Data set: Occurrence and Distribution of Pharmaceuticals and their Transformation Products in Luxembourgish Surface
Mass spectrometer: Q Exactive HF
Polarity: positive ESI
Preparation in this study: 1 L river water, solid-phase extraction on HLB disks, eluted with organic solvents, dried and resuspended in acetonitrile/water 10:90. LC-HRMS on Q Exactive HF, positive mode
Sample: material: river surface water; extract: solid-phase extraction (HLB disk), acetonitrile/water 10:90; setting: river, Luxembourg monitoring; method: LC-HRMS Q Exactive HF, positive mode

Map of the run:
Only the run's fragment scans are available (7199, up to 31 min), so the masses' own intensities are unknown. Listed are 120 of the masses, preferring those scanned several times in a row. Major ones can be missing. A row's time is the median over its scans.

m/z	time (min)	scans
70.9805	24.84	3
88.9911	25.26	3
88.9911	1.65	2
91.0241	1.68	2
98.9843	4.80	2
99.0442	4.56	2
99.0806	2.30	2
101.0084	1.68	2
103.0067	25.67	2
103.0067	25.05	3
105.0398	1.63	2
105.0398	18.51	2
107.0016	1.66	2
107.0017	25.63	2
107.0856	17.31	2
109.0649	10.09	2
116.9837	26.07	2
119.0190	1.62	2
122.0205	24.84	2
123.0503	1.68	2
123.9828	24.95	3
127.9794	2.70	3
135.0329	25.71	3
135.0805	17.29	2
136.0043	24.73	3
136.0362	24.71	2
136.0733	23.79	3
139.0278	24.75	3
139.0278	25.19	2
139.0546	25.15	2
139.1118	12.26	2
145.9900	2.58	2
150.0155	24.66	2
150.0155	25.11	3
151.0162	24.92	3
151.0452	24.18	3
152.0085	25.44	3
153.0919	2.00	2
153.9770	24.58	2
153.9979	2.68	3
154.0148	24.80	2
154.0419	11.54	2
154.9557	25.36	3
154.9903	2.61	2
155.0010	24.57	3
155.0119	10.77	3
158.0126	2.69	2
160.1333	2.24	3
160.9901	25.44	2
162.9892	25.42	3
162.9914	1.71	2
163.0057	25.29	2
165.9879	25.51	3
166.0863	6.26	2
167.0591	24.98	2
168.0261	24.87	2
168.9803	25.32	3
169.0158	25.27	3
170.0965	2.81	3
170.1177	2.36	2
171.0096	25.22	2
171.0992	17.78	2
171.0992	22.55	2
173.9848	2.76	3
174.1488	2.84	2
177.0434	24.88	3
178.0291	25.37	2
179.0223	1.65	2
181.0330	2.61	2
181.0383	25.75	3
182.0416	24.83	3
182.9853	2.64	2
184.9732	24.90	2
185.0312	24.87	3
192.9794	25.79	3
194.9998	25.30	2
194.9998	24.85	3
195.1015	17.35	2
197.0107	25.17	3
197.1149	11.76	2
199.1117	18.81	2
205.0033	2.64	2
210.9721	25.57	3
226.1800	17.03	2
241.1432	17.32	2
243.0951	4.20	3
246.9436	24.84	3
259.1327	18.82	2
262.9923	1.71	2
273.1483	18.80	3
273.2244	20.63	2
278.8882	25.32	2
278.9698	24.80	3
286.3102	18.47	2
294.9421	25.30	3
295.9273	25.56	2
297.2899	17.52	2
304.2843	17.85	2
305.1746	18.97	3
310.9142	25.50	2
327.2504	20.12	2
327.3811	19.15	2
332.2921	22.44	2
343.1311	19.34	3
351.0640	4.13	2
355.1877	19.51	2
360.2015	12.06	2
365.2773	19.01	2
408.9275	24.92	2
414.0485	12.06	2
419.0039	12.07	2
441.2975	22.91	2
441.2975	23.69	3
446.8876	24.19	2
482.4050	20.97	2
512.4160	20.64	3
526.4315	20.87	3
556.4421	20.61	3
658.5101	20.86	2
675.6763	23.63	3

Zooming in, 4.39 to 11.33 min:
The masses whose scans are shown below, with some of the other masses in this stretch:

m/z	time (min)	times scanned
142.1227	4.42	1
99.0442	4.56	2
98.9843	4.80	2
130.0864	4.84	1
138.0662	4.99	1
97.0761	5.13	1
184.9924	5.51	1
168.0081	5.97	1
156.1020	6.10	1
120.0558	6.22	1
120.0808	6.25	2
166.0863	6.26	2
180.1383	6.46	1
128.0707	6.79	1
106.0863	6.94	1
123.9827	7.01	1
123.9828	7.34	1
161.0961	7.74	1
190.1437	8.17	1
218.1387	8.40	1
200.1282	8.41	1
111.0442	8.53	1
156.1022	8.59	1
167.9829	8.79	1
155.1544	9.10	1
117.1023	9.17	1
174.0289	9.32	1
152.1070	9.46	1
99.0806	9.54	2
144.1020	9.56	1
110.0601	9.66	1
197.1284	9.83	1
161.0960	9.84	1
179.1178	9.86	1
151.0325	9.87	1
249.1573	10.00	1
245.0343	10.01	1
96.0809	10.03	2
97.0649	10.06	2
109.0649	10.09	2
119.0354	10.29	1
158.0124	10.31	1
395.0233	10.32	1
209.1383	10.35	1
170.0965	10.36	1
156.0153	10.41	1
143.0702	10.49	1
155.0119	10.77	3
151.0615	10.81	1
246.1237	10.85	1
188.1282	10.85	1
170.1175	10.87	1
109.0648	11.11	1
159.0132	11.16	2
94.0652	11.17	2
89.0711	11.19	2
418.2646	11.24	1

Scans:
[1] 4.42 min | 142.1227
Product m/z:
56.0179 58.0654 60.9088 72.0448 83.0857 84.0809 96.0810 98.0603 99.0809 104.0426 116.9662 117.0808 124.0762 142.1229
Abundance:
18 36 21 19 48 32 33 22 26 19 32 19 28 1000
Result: The ion is C8H16NO+.
Structure candidates for C8H16NO [M]+, most likely first:
- 5,5-dimethyl-1,3,3a,4,6,6a-hexahydrofuro[3,4-c]pyrrol-5-ium, C[N+]1(C)CC2COCC2C1, p=0.04
- 1-[(2S)-1,1-dimethylpyrrolidin-1-ium-2-yl]ethenol, C=C(O)C1CCC[N+]1(C)C, p=0.04
- trimethyl-[(2-oxocyclobutyl)methyl]azanium, C[N+](C)(C)CC1CCC1=O, p=0.04
- other, p=0.88
Annotated peaks:
- 58.0654: C3H8N+
- 72.0448: C3H6NO+
- 83.0857: C6H11+
- 84.0809: C5H10N+
- 96.0810: C6H10N+
- 98.0603: C5H8NO+
- 99.0809: C6H11O+
- 142.1229: C8H16NO+ precursor

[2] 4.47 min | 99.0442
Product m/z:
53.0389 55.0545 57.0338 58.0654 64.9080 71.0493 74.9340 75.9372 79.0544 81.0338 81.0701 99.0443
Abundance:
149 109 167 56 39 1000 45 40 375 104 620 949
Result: The ion is C5H7O2+.
Annotated peaks:
- 53.0389: C4H5+
- 55.0545: C4H7+
- 57.0338: C3H5O+
- 71.0493: C4H7O+
- 81.0338: C5H5O+
- 99.0443: C5H7O2+ precursor

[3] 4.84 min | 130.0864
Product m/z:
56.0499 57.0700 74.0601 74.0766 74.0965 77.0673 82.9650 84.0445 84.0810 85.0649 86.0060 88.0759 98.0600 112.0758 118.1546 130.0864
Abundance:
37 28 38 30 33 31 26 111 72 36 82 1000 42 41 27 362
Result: Likely formula C6H11NO2 ([M+H]+, ion C6H12NO2+).
Annotated peaks:
- 84.0445: C4H6NO+
- 84.0810: C5H10N+
- 88.0759: C4H10NO+
- 98.0600: C5H8NO+
- 112.0758: C6H10NO+
- 130.0864: C6H12NO2+ precursor

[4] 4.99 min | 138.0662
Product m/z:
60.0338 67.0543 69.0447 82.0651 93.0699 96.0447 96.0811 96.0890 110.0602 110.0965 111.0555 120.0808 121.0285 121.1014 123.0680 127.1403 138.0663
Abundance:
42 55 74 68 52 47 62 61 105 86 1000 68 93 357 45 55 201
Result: The ion is C6H8N3O+.
Annotated peaks:
- 67.0543: C5H7+
- 69.0447: C3H5N2+
- 82.0651: C5H8N+
- 96.0447: C5H6NO+
- 111.0555: C5H7N2O+
- 138.0663: C6H8N3O+ precursor

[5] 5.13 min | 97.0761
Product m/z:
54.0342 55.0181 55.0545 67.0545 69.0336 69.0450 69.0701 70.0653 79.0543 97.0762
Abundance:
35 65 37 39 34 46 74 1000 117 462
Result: Likely formula C5H8N2 ([M+H]+, ion C5H9N2+).
Structure candidates for C5H8N2 [M+H]+, most likely first:
- pyrrolidine-2-carbonitrile, N#CC1CCCN1, p=0.30
- other, p=0.70
Annotated peaks:
- 69.0450: C3H5N2+
- 70.0653: C4H8N+
- 97.0762: C5H9N2+ precursor

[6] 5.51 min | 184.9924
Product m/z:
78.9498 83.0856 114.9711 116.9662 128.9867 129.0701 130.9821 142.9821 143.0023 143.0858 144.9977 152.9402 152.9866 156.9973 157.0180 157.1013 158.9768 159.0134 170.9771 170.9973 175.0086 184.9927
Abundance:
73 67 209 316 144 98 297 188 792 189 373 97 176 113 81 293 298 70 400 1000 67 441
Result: Probably not a sample metabolite as such: iron adduct ion, FeC9H7N+.

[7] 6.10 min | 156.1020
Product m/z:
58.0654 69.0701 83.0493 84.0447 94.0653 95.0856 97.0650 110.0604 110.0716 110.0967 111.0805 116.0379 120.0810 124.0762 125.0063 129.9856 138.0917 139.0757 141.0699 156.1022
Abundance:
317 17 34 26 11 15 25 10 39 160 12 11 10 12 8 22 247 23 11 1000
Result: The ion is C8H14NO2+.
Annotated peaks:
- 58.0654: C3H8N+
- 69.0701: C5H9+
- 83.0493: C5H7O+
- 84.0447: C4H6NO+
- 95.0856: C7H11+
- 97.0650: C6H9O+
- 110.0967: C7H12N+
- 138.0917: C8H12NO+
- 139.0757: C8H11O2+
- 156.1022: C8H14NO2+ precursor

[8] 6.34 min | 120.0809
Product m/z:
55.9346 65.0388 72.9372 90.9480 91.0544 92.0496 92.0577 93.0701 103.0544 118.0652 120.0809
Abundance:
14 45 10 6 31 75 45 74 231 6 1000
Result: The ion is C8H10N+.
Annotated peaks:
- 65.0388: C5H5+
- 91.0544: C7H7+
- 92.0496: C6H6N+
- 93.0701: C7H9+
- 103.0544: C8H7+
- 120.0809: C8H10N+ precursor

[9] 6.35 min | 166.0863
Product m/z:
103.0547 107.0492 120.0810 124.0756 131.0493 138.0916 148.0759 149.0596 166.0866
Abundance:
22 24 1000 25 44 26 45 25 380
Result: The ion is C9H12NO2+.
Annotated peaks:
- 120.0810: C8H10N+
- 131.0493: C9H7O+
- 148.0759: C9H10NO+
- 166.0866: C9H12NO2+ precursor

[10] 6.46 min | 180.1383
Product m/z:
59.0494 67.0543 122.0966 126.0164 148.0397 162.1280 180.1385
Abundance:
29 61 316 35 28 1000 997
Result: The ion is C11H18NO+.
Annotated peaks:
- 67.0543: C5H7+
- 122.0966: C8H12N+
- 162.1280: C11H16N+
- 180.1385: C11H18NO+ precursor

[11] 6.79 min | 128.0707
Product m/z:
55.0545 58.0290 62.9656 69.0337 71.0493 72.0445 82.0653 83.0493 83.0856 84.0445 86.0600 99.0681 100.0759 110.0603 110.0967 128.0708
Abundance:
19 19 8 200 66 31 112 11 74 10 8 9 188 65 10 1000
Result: Likely formula C6H9NO2 ([M+H]+, ion C6H10NO2+).
Annotated peaks:
- 55.0545: C4H7+
- 58.0290: C2H4NO+
- 69.0337: C4H5O+
- 71.0493: C4H7O+
- 72.0445: C3H6NO+
- 82.0653: C5H8N+
- 83.0493: C5H7O+
- 84.0445: C4H6NO+
- 86.0600: C4H8NO+
- 100.0759: C5H10NO+
- 110.0603: C6H8NO+
- 128.0708: C6H10NO2+ precursor

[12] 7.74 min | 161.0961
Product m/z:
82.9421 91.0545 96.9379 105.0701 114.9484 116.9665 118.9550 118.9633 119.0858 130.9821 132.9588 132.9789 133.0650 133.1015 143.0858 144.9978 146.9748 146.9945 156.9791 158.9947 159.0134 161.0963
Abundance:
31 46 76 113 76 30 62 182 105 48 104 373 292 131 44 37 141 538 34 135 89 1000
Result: Tentative composition C11H13O+.

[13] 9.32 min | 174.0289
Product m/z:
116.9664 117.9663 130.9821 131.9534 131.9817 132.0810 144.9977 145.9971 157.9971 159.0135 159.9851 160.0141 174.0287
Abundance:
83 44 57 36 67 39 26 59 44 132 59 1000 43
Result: Ranked ion formulas (unconfirmed): C4H10NNaO3P+, score 0.09.

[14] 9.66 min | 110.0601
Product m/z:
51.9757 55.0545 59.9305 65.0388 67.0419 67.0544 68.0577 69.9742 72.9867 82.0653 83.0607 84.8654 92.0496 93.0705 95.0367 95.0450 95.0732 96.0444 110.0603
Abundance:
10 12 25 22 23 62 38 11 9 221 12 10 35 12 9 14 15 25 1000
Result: Likely formula C6H7NO ([M+H]+, ion C6H8NO+).
Annotated peaks:
- 55.0545: C4H7+
- 65.0388: C5H5+
- 67.0544: C5H7+
- 82.0653: C5H8N+
- 92.0496: C6H6N+
- 96.0444: C5H6NO+
- 110.0603: C6H8NO+ precursor

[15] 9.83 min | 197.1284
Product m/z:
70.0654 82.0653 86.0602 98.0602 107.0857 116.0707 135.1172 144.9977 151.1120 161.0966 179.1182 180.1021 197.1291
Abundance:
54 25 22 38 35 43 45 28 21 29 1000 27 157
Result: Likely formula C10H16N2O2 ([M+H]+, ion C10H17N2O2+).
Structure candidates for C10H18N2O3 [M+H-H2O]+, most likely first:
- Dethiobiotin, CC1NC(=O)NC1CCCCCC(=O)O, p=0.14
- other, p=0.86
Annotated peaks:
- 70.0654: C4H8N+
- 116.0707: C5H10NO2+
- 179.1182: C10H15N2O+
- 197.1291: C10H17N2O2+ precursor

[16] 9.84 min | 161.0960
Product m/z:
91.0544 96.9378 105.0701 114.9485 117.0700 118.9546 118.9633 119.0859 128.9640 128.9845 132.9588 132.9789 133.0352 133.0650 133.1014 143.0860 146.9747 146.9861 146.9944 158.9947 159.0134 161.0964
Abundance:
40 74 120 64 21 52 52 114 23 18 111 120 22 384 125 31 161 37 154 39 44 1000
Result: The ion is C11H13O+.

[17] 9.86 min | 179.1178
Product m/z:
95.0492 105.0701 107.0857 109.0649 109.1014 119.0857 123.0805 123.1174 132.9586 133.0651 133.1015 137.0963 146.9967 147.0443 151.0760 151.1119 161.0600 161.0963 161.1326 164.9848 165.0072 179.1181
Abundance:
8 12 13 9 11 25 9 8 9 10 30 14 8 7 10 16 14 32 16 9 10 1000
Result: The ion is C10H15N2O+.

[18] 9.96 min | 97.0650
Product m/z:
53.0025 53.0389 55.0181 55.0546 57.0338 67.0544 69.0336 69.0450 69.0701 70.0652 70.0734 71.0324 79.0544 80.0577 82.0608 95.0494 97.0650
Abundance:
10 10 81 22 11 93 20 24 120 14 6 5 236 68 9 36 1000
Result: Likely formula C6H8O ([M+H]+, ion C6H9O+). Likely class: Organooxygen compounds.
Structure candidates for C6H8O [M+H]+, most likely first:
- 2-cyclohexen-1-one, O=C1C=CCCC1, p=0.26
- other, p=0.74
Annotated peaks:
- 53.0025: C3HO+
- 53.0389: C4H5+
- 55.0181: C3H3O+
- 55.0546: C4H7+
- 57.0338: C3H5O+
- 67.0544: C5H7+
- 69.0336: C4H5O+
- 69.0701: C5H9+
- 79.0544: C6H7+
- 97.0650: C6H9O+ precursor

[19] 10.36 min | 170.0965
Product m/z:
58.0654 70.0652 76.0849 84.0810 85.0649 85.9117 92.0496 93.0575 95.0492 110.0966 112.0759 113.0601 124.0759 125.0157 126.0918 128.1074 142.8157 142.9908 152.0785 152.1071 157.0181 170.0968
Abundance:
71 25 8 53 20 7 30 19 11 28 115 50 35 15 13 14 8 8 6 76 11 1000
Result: The ion is C12H12N+.

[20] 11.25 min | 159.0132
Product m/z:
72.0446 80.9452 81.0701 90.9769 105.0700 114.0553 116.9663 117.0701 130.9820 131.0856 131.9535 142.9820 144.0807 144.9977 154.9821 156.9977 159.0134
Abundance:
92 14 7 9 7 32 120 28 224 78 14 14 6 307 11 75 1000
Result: Precursor loses C2H4 to 130.9820, C3H6 to 116.9663.

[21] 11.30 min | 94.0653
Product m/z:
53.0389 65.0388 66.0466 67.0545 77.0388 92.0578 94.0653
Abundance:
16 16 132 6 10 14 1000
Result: The ion is C6H8N+. Likely class: Benzene and substituted derivatives.
Annotated peaks:
- 53.0389: C4H5+
- 65.0388: C5H5+
- 67.0545: C5H7+
- 77.0388: C6H5+

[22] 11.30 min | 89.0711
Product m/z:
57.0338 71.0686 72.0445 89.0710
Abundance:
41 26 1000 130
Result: Likely formula C3H8N2O ([M+H]+, ion C3H9N2O+).
Structure candidates for C3H8N2O [M+H]+, most likely first:
- 1,1-Dimethylurea, CN(C)C(N)=O, p=0.10
- beta-alaninamide, NCCC(N)=O, p=0.10
- Propionohydrazide, CCC(=O)NN, p=0.04
- other, p=0.76
Annotated peaks:
- 72.0445: C3H6NO+
- 89.0710: C3H9N2O+ precursor

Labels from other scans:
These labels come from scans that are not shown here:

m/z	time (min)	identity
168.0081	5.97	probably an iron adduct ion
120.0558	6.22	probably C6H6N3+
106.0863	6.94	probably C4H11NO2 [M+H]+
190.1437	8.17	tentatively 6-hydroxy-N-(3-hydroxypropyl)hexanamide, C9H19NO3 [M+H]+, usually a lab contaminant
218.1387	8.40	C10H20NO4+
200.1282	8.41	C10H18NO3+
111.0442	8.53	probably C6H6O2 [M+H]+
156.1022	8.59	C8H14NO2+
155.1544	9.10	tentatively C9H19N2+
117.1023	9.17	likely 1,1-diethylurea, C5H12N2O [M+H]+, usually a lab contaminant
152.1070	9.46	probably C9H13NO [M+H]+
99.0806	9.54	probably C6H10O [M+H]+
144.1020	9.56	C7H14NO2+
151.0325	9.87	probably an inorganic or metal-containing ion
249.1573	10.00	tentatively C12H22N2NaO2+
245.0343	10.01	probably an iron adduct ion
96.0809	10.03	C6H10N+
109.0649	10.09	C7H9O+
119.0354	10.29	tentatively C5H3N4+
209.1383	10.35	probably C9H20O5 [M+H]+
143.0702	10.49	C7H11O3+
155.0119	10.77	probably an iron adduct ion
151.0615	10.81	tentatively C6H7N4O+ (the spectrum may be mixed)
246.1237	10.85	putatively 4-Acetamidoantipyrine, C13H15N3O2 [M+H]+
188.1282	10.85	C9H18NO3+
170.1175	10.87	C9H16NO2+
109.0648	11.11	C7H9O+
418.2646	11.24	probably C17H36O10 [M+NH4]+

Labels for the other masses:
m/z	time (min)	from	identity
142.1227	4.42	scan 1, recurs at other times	C8H16NO+ (perhaps background, or a peak's tail)
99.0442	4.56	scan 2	C5H7O2+
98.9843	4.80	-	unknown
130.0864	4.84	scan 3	probably C6H11NO2 [M+H]+
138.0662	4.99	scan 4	C6H8N3O+
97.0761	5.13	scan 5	probably C5H8N2 [M+H]+
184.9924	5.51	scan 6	probably an iron adduct ion
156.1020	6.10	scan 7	C8H14NO2+
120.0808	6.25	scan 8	C8H10N+
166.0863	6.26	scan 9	C9H12NO2+
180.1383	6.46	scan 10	C11H18NO+
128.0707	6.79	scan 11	probably C6H9NO2 [M+H]+
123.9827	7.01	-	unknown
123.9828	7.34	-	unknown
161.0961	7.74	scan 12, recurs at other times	tentatively C11H13O+ (perhaps background, or a peak's tail)
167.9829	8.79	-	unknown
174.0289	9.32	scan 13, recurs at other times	unknown (perhaps background, or a peak's tail)
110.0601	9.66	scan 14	probably C6H7NO [M+H]+
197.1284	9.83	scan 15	probably C10H16N2O2 [M+H]+
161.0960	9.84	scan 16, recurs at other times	probably C11H13O+ (perhaps background, or a peak's tail)
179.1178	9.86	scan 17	probably C10H15N2O+
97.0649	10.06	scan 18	probably C6H8O [M+H]+
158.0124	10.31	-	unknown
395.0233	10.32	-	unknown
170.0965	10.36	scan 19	probably C12H12N+
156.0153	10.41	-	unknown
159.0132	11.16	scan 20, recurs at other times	unknown (perhaps background, or a peak's tail)
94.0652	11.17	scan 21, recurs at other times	C6H8N+ (perhaps background, or a peak's tail)
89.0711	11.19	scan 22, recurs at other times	probably C3H8N2O [M+H]+ (perhaps background, or a peak's tail)